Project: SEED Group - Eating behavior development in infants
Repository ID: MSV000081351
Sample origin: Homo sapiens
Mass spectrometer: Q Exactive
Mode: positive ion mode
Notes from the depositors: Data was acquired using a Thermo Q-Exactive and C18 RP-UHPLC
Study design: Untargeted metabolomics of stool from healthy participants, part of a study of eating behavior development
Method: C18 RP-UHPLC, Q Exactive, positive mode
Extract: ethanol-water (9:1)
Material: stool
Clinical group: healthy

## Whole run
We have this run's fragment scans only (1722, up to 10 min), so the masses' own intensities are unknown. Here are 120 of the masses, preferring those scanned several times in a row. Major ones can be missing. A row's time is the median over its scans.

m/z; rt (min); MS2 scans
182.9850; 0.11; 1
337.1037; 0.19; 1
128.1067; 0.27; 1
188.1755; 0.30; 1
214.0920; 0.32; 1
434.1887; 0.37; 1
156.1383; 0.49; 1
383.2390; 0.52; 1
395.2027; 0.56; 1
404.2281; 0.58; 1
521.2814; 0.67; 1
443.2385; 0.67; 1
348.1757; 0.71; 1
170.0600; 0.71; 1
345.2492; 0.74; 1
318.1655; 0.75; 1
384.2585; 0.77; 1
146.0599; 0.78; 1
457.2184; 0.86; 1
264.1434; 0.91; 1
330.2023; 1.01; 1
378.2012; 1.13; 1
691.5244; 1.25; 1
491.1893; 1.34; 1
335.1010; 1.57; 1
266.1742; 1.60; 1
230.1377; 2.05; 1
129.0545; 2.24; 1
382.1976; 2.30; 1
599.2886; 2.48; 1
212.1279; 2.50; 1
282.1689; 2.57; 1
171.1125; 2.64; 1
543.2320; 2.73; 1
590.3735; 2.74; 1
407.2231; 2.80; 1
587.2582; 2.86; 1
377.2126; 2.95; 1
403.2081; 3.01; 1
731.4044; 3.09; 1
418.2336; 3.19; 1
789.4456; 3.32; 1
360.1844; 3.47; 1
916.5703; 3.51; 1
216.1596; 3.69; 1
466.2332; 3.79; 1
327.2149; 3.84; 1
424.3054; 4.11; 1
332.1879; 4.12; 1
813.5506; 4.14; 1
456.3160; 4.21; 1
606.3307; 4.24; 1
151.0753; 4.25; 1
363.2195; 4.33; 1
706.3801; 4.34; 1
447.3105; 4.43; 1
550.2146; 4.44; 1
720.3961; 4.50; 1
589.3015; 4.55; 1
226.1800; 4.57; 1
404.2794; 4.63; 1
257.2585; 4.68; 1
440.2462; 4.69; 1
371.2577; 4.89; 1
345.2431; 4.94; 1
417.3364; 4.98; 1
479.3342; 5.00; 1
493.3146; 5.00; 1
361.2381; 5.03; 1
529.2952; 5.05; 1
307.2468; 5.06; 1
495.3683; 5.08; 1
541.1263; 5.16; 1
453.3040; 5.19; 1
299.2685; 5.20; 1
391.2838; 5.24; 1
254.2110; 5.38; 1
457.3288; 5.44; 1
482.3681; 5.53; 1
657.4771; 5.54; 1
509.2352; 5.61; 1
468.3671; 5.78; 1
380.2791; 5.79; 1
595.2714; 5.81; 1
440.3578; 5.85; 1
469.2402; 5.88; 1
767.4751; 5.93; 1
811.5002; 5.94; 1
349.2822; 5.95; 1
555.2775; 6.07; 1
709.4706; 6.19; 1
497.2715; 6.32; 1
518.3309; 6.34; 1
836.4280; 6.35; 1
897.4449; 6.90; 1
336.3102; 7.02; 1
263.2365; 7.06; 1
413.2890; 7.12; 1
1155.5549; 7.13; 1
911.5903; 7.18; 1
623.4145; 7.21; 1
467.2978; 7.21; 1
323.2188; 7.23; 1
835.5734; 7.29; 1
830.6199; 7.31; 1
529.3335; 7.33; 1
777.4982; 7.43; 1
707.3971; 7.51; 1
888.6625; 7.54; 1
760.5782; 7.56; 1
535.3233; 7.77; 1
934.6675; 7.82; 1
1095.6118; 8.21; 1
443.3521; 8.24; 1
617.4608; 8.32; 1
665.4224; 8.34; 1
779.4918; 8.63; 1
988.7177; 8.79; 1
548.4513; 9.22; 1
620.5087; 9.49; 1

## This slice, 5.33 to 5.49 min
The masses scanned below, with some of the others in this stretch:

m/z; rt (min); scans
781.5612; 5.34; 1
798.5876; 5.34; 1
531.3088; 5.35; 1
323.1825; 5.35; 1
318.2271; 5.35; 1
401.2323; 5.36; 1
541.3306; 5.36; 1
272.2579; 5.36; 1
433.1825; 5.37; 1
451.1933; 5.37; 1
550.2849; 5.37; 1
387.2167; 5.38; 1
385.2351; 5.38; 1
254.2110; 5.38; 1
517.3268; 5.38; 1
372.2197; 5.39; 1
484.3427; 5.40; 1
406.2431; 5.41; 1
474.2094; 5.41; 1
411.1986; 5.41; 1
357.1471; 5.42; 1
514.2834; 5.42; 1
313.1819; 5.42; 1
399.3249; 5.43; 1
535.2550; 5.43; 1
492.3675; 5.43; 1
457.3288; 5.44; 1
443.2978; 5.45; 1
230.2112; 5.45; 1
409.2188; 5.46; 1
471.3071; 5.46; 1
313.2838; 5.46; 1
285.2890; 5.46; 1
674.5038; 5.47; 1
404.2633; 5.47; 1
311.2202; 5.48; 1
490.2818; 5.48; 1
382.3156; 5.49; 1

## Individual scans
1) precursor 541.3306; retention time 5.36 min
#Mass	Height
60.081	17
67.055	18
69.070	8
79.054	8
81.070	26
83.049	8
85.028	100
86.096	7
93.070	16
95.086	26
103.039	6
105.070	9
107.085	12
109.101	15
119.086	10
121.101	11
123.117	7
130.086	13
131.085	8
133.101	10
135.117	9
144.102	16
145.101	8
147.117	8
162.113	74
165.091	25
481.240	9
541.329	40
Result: By mass alone: 162.113 C7H16NO3+, 147.117 C11H15+, 145.101 C11H13+, 144.102 C7H14NO2+, 135.117 C10H15+, 131.085 C10H11+, 130.086 C6H12NO2+, 123.117 C9H15+, 121.101 C9H13+, 119.086 C9H11+, 109.101 C8H13+, 107.085 C8H11+, 105.070 C8H9+, 103.039 C4H7O3+, 95.086 C7H11+, 93.070 C7H9+, 86.096 C5H12N+, 85.028 C4H5O2+, 83.049 C5H7O+, 81.070 C6H9+, 79.054 C6H7+, 69.070 C5H9+, 67.055 C5H7+, 60.081 C3H10N+. Commonly read as 85.028 (the acylcarnitine marker), though other structures fit. Formula candidates: C28H49N2O6S+ 0.42. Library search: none.

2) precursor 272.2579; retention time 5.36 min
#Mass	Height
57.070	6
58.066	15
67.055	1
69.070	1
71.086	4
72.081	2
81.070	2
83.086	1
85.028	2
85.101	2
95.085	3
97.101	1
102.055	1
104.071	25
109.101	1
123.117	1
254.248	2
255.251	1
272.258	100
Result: Likely 2-(Dodecyldimethylammonio)acetate, CCCCCCCCCCCC[N+](C)(C)CC(=O)[O-] or a close isomer (C16H33NO2, [M+H]+). Likely class: Carboxylic acids and derivatives.
Annotated peaks: 57.070: C4H9+ | 58.066: C3H8N+ | 67.055: C5H7+ | 71.086: C5H11+ | 72.081: C4H10N+ | 81.070: C6H9+ | 85.028: C4H5O2+ | 85.101: C6H13+ | 95.085: C7H11+ | 104.071: C4H10NO2+ | 109.101: C8H13+ | 254.248: C16H32NO+ (loss of H2O) | 272.258: precursor

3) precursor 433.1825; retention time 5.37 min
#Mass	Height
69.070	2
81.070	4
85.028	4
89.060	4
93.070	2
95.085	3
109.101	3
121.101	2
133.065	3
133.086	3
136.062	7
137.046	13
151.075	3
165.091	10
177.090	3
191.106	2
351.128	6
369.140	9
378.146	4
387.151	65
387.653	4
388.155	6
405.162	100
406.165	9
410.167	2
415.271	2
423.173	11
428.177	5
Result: By mass alone: 137.046 C5H5N4O+, 136.062 C5H6N5+. No confident formula. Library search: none.

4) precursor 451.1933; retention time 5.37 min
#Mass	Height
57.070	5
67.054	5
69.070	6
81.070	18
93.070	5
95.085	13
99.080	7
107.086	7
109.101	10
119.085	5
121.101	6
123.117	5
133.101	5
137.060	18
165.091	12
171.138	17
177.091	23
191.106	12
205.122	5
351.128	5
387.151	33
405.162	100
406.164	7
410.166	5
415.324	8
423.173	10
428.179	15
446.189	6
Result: By mass alone: 171.138 C10H19O2+, 121.101 C9H13+, 109.101 C8H13+, 107.086 C8H11+, 99.080 C6H11O+, 95.085 C7H11+, 93.070 C7H9+, 81.070 C6H9+, 69.070 C5H9+. No confident formula. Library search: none.

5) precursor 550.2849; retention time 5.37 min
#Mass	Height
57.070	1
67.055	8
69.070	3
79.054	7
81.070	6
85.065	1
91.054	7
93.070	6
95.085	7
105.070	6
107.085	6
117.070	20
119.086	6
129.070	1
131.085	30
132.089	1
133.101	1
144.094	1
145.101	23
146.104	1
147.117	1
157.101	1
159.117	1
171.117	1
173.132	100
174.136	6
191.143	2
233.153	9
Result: C25H44NO12+; most likely C25H40O12 as [M+NH4]+. No structure assigned.
Annotated peaks: 67.055: C5H7+ | 79.054: C6H7+ | 81.070: C6H9+ | 91.054: C7H7+ | 93.070: C7H9+ | 95.085: C7H11+ | 105.070: C8H9+ | 107.085: C8H11+ | 117.070: C9H9+ | 119.086: C9H11+ | 131.085: C10H11+ | 145.101: C11H13+ | 173.132: C13H17+ | 233.153: C15H21O2+

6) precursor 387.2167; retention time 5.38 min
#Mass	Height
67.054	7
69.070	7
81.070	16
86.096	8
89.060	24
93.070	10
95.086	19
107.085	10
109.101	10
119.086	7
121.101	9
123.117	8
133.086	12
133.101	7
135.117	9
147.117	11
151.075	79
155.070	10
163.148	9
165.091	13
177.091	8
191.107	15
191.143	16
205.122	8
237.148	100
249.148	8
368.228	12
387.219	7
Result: Best ion formula, uncertain: C23H31O5+.
Annotated peaks: 67.054: C5H7+ | 69.070: C5H9+ | 81.070: C6H9+ | 93.070: C7H9+ | 95.086: C7H11+ | 107.085: C8H11+ | 109.101: C8H13+ | 119.086: C9H11+ | 121.101: C9H13+ | 123.117: C9H15+ | 135.117: C10H15+ | 147.117: C11H15+ | 151.075: C9H11O2+ | 155.070: C8H11O3+ | 163.148: C12H19+ | 165.091: C10H13O2+ | 177.091: C11H13O2+ | 191.107: C12H15O2+ | 191.143: C13H19O+ | 205.122: C13H17O2+ | 237.148: C14H21O3+ | 249.148: C15H21O3+ | 387.219: precursor

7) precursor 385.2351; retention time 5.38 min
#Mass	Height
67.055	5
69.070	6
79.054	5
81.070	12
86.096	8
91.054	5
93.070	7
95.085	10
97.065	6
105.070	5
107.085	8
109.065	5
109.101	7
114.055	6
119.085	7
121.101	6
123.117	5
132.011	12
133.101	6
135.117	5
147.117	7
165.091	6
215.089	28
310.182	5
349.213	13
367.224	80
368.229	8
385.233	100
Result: Best ion formula, uncertain: C22H34NaO4+.
Annotated peaks: 67.055: C5H7+ | 69.070: C5H9+ | 79.054: C6H7+ | 81.070: C6H9+ | 91.054: C7H7+ | 93.070: C7H9+ | 95.085: C7H11+ | 97.065: C6H9O+ | 105.070: C8H9+ | 107.085: C8H11+ | 109.065: C7H9O+ | 109.101: C8H13+ | 119.085: C9H11+ | 121.101: C9H13+ | 123.117: C9H15+ | 135.117: C10H15+ | 147.117: C11H15+ | 165.091: C10H13O2+ | 367.224: C22H32NaO3+ (loss of H2O) | 385.233: precursor

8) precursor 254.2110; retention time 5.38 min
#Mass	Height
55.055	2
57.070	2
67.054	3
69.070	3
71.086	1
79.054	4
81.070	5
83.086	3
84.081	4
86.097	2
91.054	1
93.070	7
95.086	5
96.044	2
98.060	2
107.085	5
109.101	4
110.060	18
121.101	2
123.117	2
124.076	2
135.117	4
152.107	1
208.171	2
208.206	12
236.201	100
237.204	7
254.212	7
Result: The ion is C15H28NO2+.
Annotated peaks: 81.070: C6H9+ | 93.070: C7H9+ | 95.086: C7H11+ | 107.085: C8H11+ | 110.060: C6H8NO+ | 208.206: C14H26N+ (loss of CH2O2) | 236.201: C15H26NO+ (loss of H2O) | 254.212: precursor

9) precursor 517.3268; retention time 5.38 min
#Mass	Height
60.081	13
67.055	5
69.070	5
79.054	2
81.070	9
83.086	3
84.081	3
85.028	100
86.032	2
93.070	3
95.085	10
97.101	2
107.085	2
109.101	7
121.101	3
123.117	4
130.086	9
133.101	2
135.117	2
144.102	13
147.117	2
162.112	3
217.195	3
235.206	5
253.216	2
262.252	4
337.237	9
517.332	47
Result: Formula candidates: C29H45N2O6+ 0.66. Under C29H45N2O6+: assigned ions: 337.237 C20H33O4+, 262.252 C18H32N+, 235.206 C16H27O+, 144.102 C7H14NO2+, 130.086 C6H12NO2+, 109.101 C8H13+, 95.085 C7H11+, 85.028 C4H5O2+, 81.070 C6H9+, 69.070 C5H9+, 67.055 C5H7+, 60.081 C3H10N+. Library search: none.

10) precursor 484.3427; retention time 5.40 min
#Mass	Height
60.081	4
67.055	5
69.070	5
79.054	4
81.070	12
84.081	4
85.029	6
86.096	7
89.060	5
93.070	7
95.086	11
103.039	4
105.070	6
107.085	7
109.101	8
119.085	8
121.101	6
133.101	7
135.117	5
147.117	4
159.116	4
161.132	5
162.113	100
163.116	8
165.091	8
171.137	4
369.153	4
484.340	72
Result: The ion is C30H46NO4+.
Annotated peaks: 60.081: C3H10N+ | 67.055: C5H7+ | 69.070: C5H9+ | 79.054: C6H7+ | 81.070: C6H9+ | 85.029: C4H5O2+ | 86.096: C5H12N+ | 93.070: C7H9+ | 95.086: C7H11+ | 103.039: C4H7O3+ | 105.070: C8H9+ | 107.085: C8H11+ | 109.101: C8H13+ | 119.085: C9H11+ | 121.101: C9H13+ | 135.117: C10H15+ | 147.117: C11H15+ | 161.132: C12H17+ | 162.113: C7H16NO3+ | 165.091: C10H13O2+ | 484.340: precursor

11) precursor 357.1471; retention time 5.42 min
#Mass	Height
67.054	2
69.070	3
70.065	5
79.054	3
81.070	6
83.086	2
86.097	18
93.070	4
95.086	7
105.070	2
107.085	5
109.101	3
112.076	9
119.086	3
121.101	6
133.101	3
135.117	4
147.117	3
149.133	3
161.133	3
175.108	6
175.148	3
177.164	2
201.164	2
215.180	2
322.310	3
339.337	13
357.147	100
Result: By mass alone: 161.133 C12H17+, 149.133 C11H17+, 147.117 C11H15+, 135.117 C10H15+, 121.101 C9H13+, 119.086 C9H11+, 112.076 C6H10NO+, 109.101 C8H13+, 107.085 C8H11+, 105.070 C8H9+, 95.086 C7H11+, 93.070 C7H9+, 86.097 C5H12N+, 83.086 C6H11+, 81.070 C6H9+, 79.054 C6H7+, 70.065 C4H8N+, 69.070 C5H9+, 67.054 C5H7+. Commonly read as 86.097 (leucine or isoleucine immonium), 70.065 (proline immonium), though other structures fit. No confident formula. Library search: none.

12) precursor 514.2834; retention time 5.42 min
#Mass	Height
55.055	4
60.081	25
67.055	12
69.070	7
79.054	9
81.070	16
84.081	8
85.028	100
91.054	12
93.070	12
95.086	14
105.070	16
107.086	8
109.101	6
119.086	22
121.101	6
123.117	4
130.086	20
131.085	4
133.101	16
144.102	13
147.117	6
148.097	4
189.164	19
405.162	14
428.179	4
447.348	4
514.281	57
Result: By mass alone: 147.117 C11H15+, 144.102 C7H14NO2+, 130.086 C6H12NO2+, 121.101 C9H13+, 119.086 C9H11+, 109.101 C8H13+, 107.086 C8H11+, 105.070 C8H9+, 95.086 C7H11+, 93.070 C7H9+, 91.054 C7H7+, 85.028 C4H5O2+, 84.081 C5H10N+, 81.070 C6H9+, 79.054 C6H7+, 69.070 C5H9+, 67.055 C5H7+, 60.081 C3H10N+. Commonly read as 85.028 (the acylcarnitine marker), though other structures fit. Formula candidates: C26H44NO7S+ 0.48. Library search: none.

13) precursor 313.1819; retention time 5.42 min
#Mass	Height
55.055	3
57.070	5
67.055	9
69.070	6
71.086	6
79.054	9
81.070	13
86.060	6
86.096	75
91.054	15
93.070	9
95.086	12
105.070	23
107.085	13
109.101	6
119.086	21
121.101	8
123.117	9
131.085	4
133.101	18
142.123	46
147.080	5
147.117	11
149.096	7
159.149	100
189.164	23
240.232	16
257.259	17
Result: By mass alone: 149.096 C10H13O+, 147.117 C11H15+, 123.117 C9H15+, 121.101 C9H13+, 119.086 C9H11+, 109.101 C8H13+, 107.085 C8H11+, 105.070 C8H9+, 95.086 C7H11+, 93.070 C7H9+, 91.054 C7H7+, 86.096 C5H12N+, 86.060 C4H8NO+, 81.070 C6H9+, 79.054 C6H7+, 71.086 C5H11+, 69.070 C5H9+, 67.055 C5H7+, 57.070 C4H9+. Commonly read as 86.096 (leucine or isoleucine immonium), though other structures fit. No confident formula. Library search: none.

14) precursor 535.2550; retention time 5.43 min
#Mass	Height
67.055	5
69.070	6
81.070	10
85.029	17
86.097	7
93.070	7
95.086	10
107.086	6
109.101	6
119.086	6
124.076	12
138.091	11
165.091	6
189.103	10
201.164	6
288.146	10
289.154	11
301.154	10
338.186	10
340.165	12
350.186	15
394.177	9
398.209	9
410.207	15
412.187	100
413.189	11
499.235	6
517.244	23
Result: Best ion formula, uncertain: C29H35N4O6+.
Annotated peaks: 67.055: C5H7+ | 69.070: C5H9+ | 81.070: C6H9+ | 85.029: C4H5O2+ | 86.097: C5H12N+ | 93.070: C7H9+ | 95.086: C7H11+ | 107.086: C8H11+ | 109.101: C8H13+ | 119.086: C9H11+ | 124.076: C7H10NO+ | 138.091: C8H12NO+ | 165.091: C10H13O2+ | 189.103: C11H13N2O+ | 201.164: C15H21+ | 288.146: C16H20N2O3+• | 289.154: C16H21N2O3+ | 301.154: C17H21N2O3+ | 338.186: C20H24N3O2+ | 340.165: C19H22N3O3+ | 350.186: C21H24N3O2+ | 410.207: C23H28N3O4+ | 412.187: C22H26N3O5+ | 499.235: C29H31N4O4+ (loss of 2 H2O) | 517.244: C29H33N4O5+ (loss of H2O)

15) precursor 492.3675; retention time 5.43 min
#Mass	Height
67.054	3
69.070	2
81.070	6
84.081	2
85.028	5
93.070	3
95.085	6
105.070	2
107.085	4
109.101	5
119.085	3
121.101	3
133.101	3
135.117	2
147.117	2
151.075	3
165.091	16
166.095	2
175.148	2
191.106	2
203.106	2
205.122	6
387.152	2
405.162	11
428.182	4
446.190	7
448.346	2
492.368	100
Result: Best ion formula, uncertain: C29H50NO5+.
Candidates for C29H49NO5 [M+H]+, with the chance of each: Lipstatin, CCCCCC=CCC=CCC(CC1OC(=O)C1CCCCCC)OC(=O)C(CC(C)C)NC=O: 0.21 | not listed: 0.79
Annotated peaks: 67.054: C5H7+ | 69.070: C5H9+ | 81.070: C6H9+ | 84.081: C5H10N+ | 85.028: C4H5O2+ | 93.070: C7H9+ | 95.085: C7H11+ | 105.070: C8H9+ | 107.085: C8H11+ | 109.101: C8H13+ | 119.085: C9H11+ | 121.101: C9H13+ | 135.117: C10H15+ | 147.117: C11H15+ | 151.075: C9H11O2+ | 165.091: C10H13O2+ | 175.148: C13H19+ | 191.106: C12H15O2+ | 203.106: C13H15O2+ | 205.122: C13H17O2+ | 492.368: precursor

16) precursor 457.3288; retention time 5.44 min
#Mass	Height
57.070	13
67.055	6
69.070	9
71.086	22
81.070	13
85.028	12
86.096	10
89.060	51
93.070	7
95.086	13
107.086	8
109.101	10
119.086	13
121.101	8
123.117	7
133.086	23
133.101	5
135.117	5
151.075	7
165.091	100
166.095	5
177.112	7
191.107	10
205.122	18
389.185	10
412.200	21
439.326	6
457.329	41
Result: By mass alone: 123.117 C9H15+, 121.101 C9H13+, 119.086 C9H11+, 109.101 C8H13+, 107.086 C8H11+, 95.086 C7H11+, 93.070 C7H9+, 89.060 C4H9O2+, 86.096 C5H12N+, 85.028 C4H5O2+, 81.070 C6H9+, 71.086 C5H11+, 69.070 C5H9+, 67.055 C5H7+, 57.070 C4H9+. Commonly read as 89.060 (polyethylene glycol unit), though other structures fit. No confident formula. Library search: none.

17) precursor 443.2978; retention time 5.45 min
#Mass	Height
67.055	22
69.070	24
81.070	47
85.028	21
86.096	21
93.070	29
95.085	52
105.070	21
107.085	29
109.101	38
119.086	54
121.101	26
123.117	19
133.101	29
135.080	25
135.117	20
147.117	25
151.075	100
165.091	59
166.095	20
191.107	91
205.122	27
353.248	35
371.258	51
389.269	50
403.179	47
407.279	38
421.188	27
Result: By mass alone: 147.117 C11H15+, 135.117 C10H15+, 135.080 C9H11O+, 123.117 C9H15+, 121.101 C9H13+, 119.086 C9H11+, 109.101 C8H13+, 107.085 C8H11+, 105.070 C8H9+, 95.085 C7H11+, 93.070 C7H9+, 86.096 C5H12N+, 85.028 C4H5O2+, 81.070 C6H9+, 69.070 C5H9+, 67.055 C5H7+. Commonly read as 86.096 (leucine or isoleucine immonium), though other structures fit. No confident formula. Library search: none.

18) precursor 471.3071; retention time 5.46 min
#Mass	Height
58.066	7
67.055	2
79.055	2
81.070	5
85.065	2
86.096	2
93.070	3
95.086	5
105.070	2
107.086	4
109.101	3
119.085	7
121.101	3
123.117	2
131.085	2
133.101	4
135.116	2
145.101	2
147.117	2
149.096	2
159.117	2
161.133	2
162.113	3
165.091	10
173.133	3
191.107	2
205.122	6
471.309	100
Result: By mass alone: 173.133 C13H17+, 162.113 C7H16NO3+, 161.133 C12H17+, 159.117 C12H15+, 149.096 C10H13O+, 147.117 C11H15+, 145.101 C11H13+, 135.116 C10H15+, 131.085 C10H11+, 123.117 C9H15+, 121.101 C9H13+, 119.085 C9H11+, 109.101 C8H13+, 107.086 C8H11+, 105.070 C8H9+, 95.086 C7H11+, 93.070 C7H9+, 86.096 C5H12N+, 85.065 C5H9O+, 81.070 C6H9+, 79.055 C6H7+, 67.055 C5H7+, 58.066 C3H8N+. Commonly read as 86.096 (leucine or isoleucine immonium), though other structures fit. Formula candidates: C24H43N2O7+ 0.18. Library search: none.

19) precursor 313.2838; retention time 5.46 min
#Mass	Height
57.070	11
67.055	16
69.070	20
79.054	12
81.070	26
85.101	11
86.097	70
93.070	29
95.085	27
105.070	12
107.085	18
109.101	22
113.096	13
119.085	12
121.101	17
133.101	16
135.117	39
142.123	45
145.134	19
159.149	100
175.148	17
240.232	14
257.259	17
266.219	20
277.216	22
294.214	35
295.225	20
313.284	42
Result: Formula candidates: C18H37N2O2+ 0.58. The first would be C18H36N2O2 as [M+H]+. Under C18H37N2O2+: assigned product ions: 257.259 C15H33N2O+, 240.232 C15H30NO+, 159.149 C8H19N2O+, 145.134 C7H17N2O+, 142.123 C8H16NO+, 135.117 C10H15+, 121.101 C9H13+, 119.085 C9H11+, 113.096 C7H13O+, 109.101 C8H13+, 107.085 C8H11+, 105.070 C8H9+, 95.085 C7H11+, 93.070 C7H9+, 86.097 C5H12N+, 85.101 C6H13+, 81.070 C6H9+, 79.054 C6H7+, 69.070 C5H9+, 67.055 C5H7+, 57.070 C4H9+. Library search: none.

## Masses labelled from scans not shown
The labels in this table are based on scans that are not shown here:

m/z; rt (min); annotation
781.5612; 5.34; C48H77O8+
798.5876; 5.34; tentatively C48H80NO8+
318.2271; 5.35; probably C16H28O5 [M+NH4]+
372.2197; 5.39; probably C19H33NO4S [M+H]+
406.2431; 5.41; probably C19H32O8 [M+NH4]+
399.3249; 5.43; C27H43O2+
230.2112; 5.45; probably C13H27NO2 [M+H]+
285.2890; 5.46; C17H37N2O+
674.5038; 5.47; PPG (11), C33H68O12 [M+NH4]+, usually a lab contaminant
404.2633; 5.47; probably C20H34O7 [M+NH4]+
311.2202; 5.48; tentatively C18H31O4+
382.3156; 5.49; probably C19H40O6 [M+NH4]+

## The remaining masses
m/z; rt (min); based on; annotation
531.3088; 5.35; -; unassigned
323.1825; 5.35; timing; probably [M+Na]+ of the molecule that gives 318.2271 (C16H28O5)
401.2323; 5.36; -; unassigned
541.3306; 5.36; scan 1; unassigned
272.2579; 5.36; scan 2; likely 2-(Dodecyldimethylammonio)acetate or an isomer, C16H33NO2 [M+H]+, usually a lab contaminant
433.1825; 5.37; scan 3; unassigned
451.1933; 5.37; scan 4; unassigned
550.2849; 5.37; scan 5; probably C25H40O12 [M+NH4]+
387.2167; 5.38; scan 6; tentatively C23H31O5+
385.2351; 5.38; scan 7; tentatively C22H34NaO4+
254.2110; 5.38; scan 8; C15H28NO2+
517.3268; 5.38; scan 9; unassigned
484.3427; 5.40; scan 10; C30H46NO4+
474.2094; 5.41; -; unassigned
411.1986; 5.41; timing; probably [M+Na]+ of the molecule that gives 406.2431 (C19H32O8)
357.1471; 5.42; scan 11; unassigned
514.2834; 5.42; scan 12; unassigned
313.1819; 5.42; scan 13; unassigned
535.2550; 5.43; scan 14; tentatively C29H35N4O6+
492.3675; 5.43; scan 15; tentatively C29H50NO5+
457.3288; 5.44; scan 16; unassigned
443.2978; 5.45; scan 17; unassigned
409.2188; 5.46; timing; probably [M+Na]+ of the molecule that gives 404.2633 (C20H34O7)
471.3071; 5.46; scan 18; unassigned
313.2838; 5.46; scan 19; unassigned
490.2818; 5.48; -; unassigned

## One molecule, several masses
- At 5.35 min, 2 masses probably come from one molecule, C16H28O5: 318.2271 [M+NH4]+ and 323.1825 [M+Na]+.
- At 5.41 min, 2 masses probably come from one molecule, C19H32O8: 406.2431 [M+NH4]+ and 411.1986 [M+Na]+.
- At 5.47 min, 2 masses probably come from one molecule, C20H34O7: 404.2633 [M+NH4]+ and 409.2188 [M+Na]+.